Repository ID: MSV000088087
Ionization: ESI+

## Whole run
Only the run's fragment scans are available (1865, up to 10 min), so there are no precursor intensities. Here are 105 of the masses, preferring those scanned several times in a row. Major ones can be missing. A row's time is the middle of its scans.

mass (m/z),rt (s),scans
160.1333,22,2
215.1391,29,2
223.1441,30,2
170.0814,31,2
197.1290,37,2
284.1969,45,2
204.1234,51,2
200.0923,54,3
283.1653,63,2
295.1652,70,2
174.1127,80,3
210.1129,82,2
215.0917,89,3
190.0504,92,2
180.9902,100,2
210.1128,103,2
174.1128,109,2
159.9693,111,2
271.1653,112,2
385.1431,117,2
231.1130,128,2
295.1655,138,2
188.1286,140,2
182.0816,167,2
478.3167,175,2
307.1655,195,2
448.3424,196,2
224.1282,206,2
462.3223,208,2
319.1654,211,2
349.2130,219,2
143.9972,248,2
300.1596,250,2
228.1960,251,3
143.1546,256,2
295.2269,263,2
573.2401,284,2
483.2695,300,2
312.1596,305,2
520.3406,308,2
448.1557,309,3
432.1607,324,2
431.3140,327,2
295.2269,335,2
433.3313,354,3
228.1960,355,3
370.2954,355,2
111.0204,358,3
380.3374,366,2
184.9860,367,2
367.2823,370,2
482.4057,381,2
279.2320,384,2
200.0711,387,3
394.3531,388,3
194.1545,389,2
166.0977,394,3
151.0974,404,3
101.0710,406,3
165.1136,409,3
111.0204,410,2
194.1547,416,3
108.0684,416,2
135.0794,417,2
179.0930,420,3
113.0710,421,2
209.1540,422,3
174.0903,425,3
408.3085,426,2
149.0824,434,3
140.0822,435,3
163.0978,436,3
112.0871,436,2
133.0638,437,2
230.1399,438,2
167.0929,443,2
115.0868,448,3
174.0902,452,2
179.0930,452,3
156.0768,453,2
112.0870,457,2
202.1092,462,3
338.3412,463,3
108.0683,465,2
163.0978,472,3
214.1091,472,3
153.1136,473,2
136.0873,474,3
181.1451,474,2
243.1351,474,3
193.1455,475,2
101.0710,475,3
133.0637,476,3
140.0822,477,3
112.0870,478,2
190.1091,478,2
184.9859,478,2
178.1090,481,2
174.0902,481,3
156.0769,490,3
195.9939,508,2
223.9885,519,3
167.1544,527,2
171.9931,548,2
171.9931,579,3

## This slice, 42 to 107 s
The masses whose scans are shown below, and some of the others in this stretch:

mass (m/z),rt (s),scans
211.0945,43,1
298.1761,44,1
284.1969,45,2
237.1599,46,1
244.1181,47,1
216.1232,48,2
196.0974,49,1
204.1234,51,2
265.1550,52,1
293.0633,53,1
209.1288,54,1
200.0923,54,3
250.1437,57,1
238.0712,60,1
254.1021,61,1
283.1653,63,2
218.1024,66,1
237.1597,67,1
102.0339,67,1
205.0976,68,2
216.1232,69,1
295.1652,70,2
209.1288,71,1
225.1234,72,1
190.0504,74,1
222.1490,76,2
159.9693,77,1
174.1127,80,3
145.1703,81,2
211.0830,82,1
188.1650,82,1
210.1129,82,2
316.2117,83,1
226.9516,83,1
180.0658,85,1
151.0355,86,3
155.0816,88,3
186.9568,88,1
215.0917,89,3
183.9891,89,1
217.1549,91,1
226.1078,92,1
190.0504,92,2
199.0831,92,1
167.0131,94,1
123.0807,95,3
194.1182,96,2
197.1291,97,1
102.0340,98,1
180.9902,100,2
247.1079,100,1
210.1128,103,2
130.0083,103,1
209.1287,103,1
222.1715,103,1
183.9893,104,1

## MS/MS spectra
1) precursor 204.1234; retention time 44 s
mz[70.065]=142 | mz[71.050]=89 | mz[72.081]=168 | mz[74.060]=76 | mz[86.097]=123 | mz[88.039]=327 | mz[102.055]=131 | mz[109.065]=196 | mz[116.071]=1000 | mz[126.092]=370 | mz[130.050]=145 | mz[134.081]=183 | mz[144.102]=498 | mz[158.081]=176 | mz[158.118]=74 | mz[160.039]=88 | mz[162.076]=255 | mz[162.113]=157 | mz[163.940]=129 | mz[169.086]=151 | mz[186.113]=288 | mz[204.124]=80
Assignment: Ion formula C9H18NO4+; adduct and structure open. Estimated probability 1.00.
Peak formulas, by exact mass:
  204.124 precursor
  186.113 C9H16NO3+ loss of H2O
  169.086 C9H13O3+ loss of H2O + NH3
  162.113 C7H16NO3+ loss of C2H2O
  162.076 C6H12NO4+ loss of C3H6
  158.118 C8H16NO2+ loss of CH2O2
  158.081 C7H12NO3+ loss of C2H6O
  144.102 C7H14NO2+ loss of C2H4O2
  134.081 C5H12NO3+ loss of C4H6O
  130.050 C5H8NO3+ loss of C4H10O
  126.092 C7H12NO+ loss of C2H6O3
  116.071 C5H10NO2+ loss of C4H8O2
  109.065 C7H9O+
  102.055 C4H8NO2+
  88.039 C3H6NO2+
  86.097 C5H12N+
  74.060 C3H8NO+
  72.081 C4H10N+
  71.050 C4H7O+
  70.065 C4H8N+

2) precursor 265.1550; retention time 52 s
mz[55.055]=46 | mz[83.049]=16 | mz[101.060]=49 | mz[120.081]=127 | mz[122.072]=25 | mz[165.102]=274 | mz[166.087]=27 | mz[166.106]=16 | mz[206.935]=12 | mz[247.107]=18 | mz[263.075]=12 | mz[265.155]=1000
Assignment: Ion formula C14H21N2O3+; adduct and structure open. Estimated probability 0.99.
Peak formulas, by exact mass:
  265.155 precursor
  166.087 C9H12NO2+ loss of C5H9NO
  165.102 C9H13N2O+
  120.081 C8H10N+
  101.060 C5H9O2+
  83.049 C5H7O+
  55.055 C4H7+

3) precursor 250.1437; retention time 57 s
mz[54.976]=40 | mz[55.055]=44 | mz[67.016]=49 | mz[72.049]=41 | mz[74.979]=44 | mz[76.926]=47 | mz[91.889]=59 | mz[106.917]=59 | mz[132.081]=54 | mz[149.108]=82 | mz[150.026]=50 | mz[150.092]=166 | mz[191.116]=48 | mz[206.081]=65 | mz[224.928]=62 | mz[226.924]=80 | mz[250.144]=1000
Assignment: Ion formula probably C14H20NO3+.

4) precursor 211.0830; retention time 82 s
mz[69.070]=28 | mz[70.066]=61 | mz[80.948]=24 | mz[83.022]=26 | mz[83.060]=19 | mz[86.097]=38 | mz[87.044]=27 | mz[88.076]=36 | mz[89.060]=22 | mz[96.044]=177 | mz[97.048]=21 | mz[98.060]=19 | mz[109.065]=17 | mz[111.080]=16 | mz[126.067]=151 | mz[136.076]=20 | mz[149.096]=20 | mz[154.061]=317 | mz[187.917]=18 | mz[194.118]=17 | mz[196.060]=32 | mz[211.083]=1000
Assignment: [M+H]+ of C8H10N4O3; a weak lead is 1,3,7-trimethyluric acid, Cn1c(=O)c2c(nc(O)n2C)n(C)c1=O or something close to it. Estimated probability 0.54. Class: Imidazopyrimidines.
Peak formulas, by exact mass:
  211.083 precursor
  196.060 C7H8N4O3+•
  154.061 C6H8N3O2+ loss of C2H3NO
  126.067 C5H8N3O+ loss of C3H3NO2
  98.060 C5H8NO+
  96.044 C5H6NO+
  89.060 C4H9O2+
  87.044 C4H7O2+
  83.060 C4H7N2+
  70.066 C4H8N+
  69.070 C5H9+
Ranked candidates for C8H10N4O3 [M+H]+:
  1,3,7-trimethyluric acid, Cn1c(=O)c2c(nc(O)n2C)n(C)c1=O, p=44%
  1,7,9-trimethyl-3H-purine-2,6,8-trione, Cn1c(=O)[nH]c2c(c1=O)n(C)c(=O)n2C, p=16%
  1,3,9-trimethyluric acid, Cn1c(=O)c2[nH]c(=O)n(C)c2n(C)c1=O, p=9%
  other, p=31%

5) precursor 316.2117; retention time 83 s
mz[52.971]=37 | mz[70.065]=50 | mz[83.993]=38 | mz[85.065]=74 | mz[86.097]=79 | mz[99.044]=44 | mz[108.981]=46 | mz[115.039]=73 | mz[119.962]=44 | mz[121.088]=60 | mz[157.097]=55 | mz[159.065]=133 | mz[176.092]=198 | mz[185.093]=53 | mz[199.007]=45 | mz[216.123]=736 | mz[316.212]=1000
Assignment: [M+H]+ of C16H29NO5; best candidate, uncertain: COC(=O)CCC(=O)OCCN1C(C)(C)CC(O)CC1(C)C. Estimated probability 0.61.
Peak formulas, by exact mass:
  316.212 precursor
  216.123 C10H18NO4+
  176.092 C7H14NO4+
  159.065 C7H11O4+
  115.039 C5H7O3+
  99.044 C5H7O2+
  86.097 C5H12N+
  85.065 C5H9O+
  70.065 C4H8N+
Ranked candidates for C16H29NO5 [M+H]+:
  COC(=O)CCC(=O)OCCN1C(C)(C)CC(O)CC1(C)C, p=61%
  C=C(CC(=O)OC)OOCCN1C(C)(C)CC(O)CC1(C)C, p=6%
  COC(=O)CCC(=O)OCCN1C(C)(C)CCC(O)C1(C)C, p=3%
  other, p=30%

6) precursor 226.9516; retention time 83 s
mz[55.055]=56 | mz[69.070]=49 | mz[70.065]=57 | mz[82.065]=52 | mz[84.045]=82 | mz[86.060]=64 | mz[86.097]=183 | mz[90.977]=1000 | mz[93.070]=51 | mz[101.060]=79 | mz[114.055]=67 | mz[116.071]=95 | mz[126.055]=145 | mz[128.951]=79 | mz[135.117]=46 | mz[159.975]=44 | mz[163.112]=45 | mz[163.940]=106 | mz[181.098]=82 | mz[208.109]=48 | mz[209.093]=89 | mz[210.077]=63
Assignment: Reads as salt cluster ion. A better scan would help confirm this. Estimated probability 0.95.

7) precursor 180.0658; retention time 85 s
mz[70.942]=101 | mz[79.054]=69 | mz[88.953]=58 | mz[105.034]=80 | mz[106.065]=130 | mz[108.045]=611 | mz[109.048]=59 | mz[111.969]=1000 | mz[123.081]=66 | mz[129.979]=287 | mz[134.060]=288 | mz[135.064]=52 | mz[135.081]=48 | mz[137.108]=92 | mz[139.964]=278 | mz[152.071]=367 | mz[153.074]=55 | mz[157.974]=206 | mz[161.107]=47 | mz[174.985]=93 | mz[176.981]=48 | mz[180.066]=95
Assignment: Ion formula C9H10NO3+; adduct and structure open. Much of the strong signal is not assigned to this ion.

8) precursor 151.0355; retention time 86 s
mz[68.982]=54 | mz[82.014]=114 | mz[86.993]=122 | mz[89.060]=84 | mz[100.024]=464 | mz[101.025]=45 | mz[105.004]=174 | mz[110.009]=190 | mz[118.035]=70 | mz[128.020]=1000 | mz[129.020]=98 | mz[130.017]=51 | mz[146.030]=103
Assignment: Reads as magnesium adduct ion (MgC5H7N2O2+). Estimated probability 0.79.

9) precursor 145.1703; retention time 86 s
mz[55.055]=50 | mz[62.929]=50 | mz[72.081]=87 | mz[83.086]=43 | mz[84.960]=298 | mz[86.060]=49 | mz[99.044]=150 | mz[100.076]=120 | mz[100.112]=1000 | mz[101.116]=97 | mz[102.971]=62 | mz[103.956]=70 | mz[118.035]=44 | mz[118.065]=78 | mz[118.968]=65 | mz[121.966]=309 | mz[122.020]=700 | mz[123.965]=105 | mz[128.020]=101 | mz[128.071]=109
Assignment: Likely formula C8H20N2 ([M+H]+, ion C8H21N2+). Much of the strong signal is not assigned to this ion.

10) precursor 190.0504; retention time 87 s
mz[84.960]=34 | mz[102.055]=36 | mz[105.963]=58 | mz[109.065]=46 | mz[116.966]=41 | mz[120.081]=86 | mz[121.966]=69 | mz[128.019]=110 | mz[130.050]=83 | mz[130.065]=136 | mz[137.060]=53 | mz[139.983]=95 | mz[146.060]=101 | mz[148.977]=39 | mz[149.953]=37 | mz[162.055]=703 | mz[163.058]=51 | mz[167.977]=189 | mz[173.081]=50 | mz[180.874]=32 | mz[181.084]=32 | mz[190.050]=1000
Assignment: [M+H]+ of C10H7NO3, probably Kynurenic acid, O=C(O)c1cc(=O)c2ccccc2[nH]1. Estimated probability 0.76.
Peak formulas, by exact mass:
  190.050 precursor
  162.055 C9H8NO2+ loss of CO
  146.060 C9H8NO+ loss of CO2
Ranked candidates for C10H7NO3 [M+H]+:
  Kynurenic acid, O=C(O)c1cc(=O)c2ccccc2[nH]1, p=76%
  other, p=24%

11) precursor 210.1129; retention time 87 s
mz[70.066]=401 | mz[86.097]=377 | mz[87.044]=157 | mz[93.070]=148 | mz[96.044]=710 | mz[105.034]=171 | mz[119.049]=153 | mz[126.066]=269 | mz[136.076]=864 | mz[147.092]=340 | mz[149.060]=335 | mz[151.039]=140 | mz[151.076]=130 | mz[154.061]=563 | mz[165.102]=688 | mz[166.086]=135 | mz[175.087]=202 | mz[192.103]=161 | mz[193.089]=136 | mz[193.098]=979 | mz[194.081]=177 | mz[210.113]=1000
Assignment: Likely formula C11H15NO3 ([M+H]+, ion C11H16NO3+). Estimated probability 0.86.
Peak formulas, by exact mass:
  210.113 precursor
  194.081 C10H12NO3+ loss of CH4
  192.103 C11H14NO2+ loss of H2O
  166.086 C9H12NO2+ loss of C2H4O
  151.076 C9H11O2+ loss of C2H5NO
  151.039 C8H7O3+ loss of C3H9N
  149.060 C9H9O2+ loss of C2H7NO
  136.076 C8H10NO+ loss of C3H6O2
  119.049 C8H7O+ loss of C3H9NO2
  105.034 C7H5O+
  96.044 C5H6NO+
  93.070 C7H9+
  87.044 C4H7O2+
  86.097 C5H12N+
  70.066 C4H8N+

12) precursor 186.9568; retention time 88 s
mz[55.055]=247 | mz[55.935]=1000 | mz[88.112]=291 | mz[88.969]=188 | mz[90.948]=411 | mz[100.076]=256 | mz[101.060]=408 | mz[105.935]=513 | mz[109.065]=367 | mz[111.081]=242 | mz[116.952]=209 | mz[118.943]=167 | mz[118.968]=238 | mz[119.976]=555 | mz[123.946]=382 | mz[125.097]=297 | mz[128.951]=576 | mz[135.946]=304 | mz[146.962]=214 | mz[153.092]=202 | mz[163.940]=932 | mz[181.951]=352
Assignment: Reads as inorganic or metal-containing ion. Estimated probability 0.80.

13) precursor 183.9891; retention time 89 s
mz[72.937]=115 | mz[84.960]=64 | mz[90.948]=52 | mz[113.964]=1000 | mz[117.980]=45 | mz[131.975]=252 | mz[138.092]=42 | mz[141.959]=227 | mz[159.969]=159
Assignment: Reads as inorganic or metal-containing ion. Estimated probability 0.80.

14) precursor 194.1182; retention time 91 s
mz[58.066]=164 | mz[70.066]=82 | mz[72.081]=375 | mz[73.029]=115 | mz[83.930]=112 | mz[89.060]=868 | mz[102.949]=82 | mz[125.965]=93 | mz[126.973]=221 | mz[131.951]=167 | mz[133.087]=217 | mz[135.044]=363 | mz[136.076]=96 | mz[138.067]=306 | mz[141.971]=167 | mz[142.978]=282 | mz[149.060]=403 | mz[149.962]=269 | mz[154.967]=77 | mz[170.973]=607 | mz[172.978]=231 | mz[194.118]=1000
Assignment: Ion formula C11H16NO2+; adduct and structure open. A better scan would help confirm this.

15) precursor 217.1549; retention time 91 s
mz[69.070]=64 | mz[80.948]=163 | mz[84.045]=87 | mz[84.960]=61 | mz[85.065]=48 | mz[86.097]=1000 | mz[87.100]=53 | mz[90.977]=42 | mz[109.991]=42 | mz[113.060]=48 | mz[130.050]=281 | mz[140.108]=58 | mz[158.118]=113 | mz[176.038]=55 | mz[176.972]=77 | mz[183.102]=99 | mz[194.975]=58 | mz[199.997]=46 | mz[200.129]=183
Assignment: Likely formula C10H20N2O3 ([M+H]+, ion C10H21N2O3+). Estimated probability 0.83. Class: Carboxylic acids and derivatives.
Peak formulas, by exact mass:
  200.129 C10H18NO3+ loss of NH3
  158.118 C8H16NO2+ loss of C2H5NO
  140.108 C8H14NO+ loss of C2H7NO2
  130.050 C5H8NO3+ loss of C5H13N
  113.060 C6H9O2+
  86.097 C5H12N+
  85.065 C5H9O+
  84.045 C4H6NO+
  69.070 C5H9+

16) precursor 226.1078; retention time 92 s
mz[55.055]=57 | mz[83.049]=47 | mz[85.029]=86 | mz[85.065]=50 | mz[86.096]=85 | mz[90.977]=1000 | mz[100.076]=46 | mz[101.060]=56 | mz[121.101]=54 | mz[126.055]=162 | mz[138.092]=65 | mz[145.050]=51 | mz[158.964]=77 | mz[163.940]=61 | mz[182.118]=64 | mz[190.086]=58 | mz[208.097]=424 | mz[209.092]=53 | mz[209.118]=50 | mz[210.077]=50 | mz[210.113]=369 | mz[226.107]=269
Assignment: Ion formula C11H16NO4+; adduct and structure open. A better scan would help confirm this.

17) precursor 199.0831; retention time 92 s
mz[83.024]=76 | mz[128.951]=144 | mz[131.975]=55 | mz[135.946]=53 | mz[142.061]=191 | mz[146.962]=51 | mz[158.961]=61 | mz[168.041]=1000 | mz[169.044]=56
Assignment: Likely formula C7H10N4O3 ([M+H]+, ion C7H11N4O3+). Estimated probability 0.77.
Peak formulas, by exact mass:
  168.041 C6H6N3O3+ loss of CH5N
  142.061 C5H8N3O2+ loss of C2H3NO
  83.024 C3H3N2O+

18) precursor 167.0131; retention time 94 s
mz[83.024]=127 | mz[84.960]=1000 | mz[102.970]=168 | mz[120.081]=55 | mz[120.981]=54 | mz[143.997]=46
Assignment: Reads as inorganic or metal-containing ion. Estimated probability 0.80.

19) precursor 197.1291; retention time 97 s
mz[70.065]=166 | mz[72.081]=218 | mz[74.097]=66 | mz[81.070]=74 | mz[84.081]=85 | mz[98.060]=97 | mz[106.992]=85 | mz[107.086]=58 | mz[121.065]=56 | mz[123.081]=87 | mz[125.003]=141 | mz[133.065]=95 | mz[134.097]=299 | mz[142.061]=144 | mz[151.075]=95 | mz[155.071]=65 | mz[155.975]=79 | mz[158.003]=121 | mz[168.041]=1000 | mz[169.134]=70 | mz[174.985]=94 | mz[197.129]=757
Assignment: Ion formula probably C10H17N2O2+. A better scan would help confirm this.

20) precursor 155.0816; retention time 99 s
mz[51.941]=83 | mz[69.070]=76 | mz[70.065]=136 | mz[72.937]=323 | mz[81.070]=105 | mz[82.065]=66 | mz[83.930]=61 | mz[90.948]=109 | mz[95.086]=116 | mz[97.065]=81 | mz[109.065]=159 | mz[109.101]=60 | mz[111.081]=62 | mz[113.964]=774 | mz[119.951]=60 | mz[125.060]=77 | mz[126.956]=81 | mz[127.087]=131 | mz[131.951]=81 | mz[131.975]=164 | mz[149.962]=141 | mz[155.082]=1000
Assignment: Likely formula C7H10N2O2 ([M+H]+, ion C7H11N2O2+).

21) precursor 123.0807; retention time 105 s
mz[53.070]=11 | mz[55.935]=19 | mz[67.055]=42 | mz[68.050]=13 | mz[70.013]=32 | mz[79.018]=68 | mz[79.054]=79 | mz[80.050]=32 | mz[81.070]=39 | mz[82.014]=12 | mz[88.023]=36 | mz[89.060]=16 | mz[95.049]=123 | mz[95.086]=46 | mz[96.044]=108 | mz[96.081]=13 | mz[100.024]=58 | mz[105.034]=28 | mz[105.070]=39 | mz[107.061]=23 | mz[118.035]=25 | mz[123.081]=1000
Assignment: Likely formula C8H10O ([M+H]+, ion C8H11O+). Estimated probability 0.84.
Peak formulas, by exact mass:
  123.081 precursor
  105.070 C8H9+ loss of H2O
  95.086 C7H11+ loss of CO
  95.049 C6H7O+ loss of C2H4
  81.070 C6H9+ loss of C2H2O
  79.054 C6H7+ loss of C2H4O
  79.018 C5H3O+ loss of C3H8
  67.055 C5H7+ loss of C3H4O
Ranked candidates for C8H10O [M+H]+:
  1-Phenylethanol, CC(O)c1ccccc1, p=12%
  2-Phenylethanol, OCCc1ccccc1, p=5%
  2-Methylbenzyl alcohol, Cc1ccccc1CO, p=5%
  other, p=78%

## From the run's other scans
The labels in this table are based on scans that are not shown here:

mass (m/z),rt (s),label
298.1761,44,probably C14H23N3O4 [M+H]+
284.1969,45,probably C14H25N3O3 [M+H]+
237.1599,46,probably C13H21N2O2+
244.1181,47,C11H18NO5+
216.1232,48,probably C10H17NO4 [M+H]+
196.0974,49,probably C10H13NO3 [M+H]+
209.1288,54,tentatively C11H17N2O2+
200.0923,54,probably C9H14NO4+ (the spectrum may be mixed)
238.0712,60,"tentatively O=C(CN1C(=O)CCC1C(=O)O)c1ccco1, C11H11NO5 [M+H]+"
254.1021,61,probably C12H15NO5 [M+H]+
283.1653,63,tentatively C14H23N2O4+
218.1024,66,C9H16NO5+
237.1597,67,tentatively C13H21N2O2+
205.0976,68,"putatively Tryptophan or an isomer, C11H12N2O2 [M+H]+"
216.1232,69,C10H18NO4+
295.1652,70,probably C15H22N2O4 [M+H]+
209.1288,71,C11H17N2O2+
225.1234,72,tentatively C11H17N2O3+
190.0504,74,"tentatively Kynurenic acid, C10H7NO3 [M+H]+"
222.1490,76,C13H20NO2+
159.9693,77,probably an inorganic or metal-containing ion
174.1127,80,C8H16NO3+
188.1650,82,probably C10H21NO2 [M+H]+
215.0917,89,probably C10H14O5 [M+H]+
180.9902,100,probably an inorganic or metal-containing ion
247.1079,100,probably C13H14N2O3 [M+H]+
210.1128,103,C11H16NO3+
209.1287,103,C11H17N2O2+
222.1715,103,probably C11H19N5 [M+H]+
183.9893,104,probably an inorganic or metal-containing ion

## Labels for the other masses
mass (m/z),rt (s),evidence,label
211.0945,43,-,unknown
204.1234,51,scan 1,C9H18NO4+
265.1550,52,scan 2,C14H21N2O3+
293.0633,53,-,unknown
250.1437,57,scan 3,tentatively C14H20NO3+
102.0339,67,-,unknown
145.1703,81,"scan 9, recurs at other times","probably C8H20N2 [M+H]+ (the spectrum may be mixed) (perhaps background, or a peak's tail)"
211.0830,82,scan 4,"tentatively 1,3,7-trimethyluric acid or an isomer, C8H10N4O3 [M+H]+"
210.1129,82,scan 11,probably C11H15NO3 [M+H]+
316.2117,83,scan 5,"tentatively COC(=O)CCC(=O)OCCN1C(C)(C)CC(O)CC1(C)C, C16H29NO5 [M+H]+, usually a lab contaminant"
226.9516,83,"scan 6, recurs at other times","probably a salt cluster ion (perhaps background, or a peak's tail)"
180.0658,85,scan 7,probably C9H10NO3+ (the spectrum may be mixed)
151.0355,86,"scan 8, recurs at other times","probably a magnesium adduct ion (perhaps background, or a peak's tail)"
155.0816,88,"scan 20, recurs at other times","probably C7H10N2O2 [M+H]+ (perhaps background, or a peak's tail)"
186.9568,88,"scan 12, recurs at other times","probably an inorganic or metal-containing ion (perhaps background, or a peak's tail)"
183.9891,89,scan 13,probably an inorganic or metal-containing ion
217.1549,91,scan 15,probably C10H20N2O3 [M+H]+
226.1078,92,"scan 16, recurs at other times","probably C11H16NO4+ (perhaps background, or a peak's tail)"
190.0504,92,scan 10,"likely Kynurenic acid, C10H7NO3 [M+H]+"
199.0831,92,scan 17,probably C7H10N4O3 [M+H]+
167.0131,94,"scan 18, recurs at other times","probably an inorganic or metal-containing ion (perhaps background, or a peak's tail)"
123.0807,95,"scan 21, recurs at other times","probably C8H10O [M+H]+ (perhaps background, or a peak's tail)"
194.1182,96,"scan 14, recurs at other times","probably C11H16NO2+ (perhaps background, or a peak's tail)"
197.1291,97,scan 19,tentatively C10H17N2O2+
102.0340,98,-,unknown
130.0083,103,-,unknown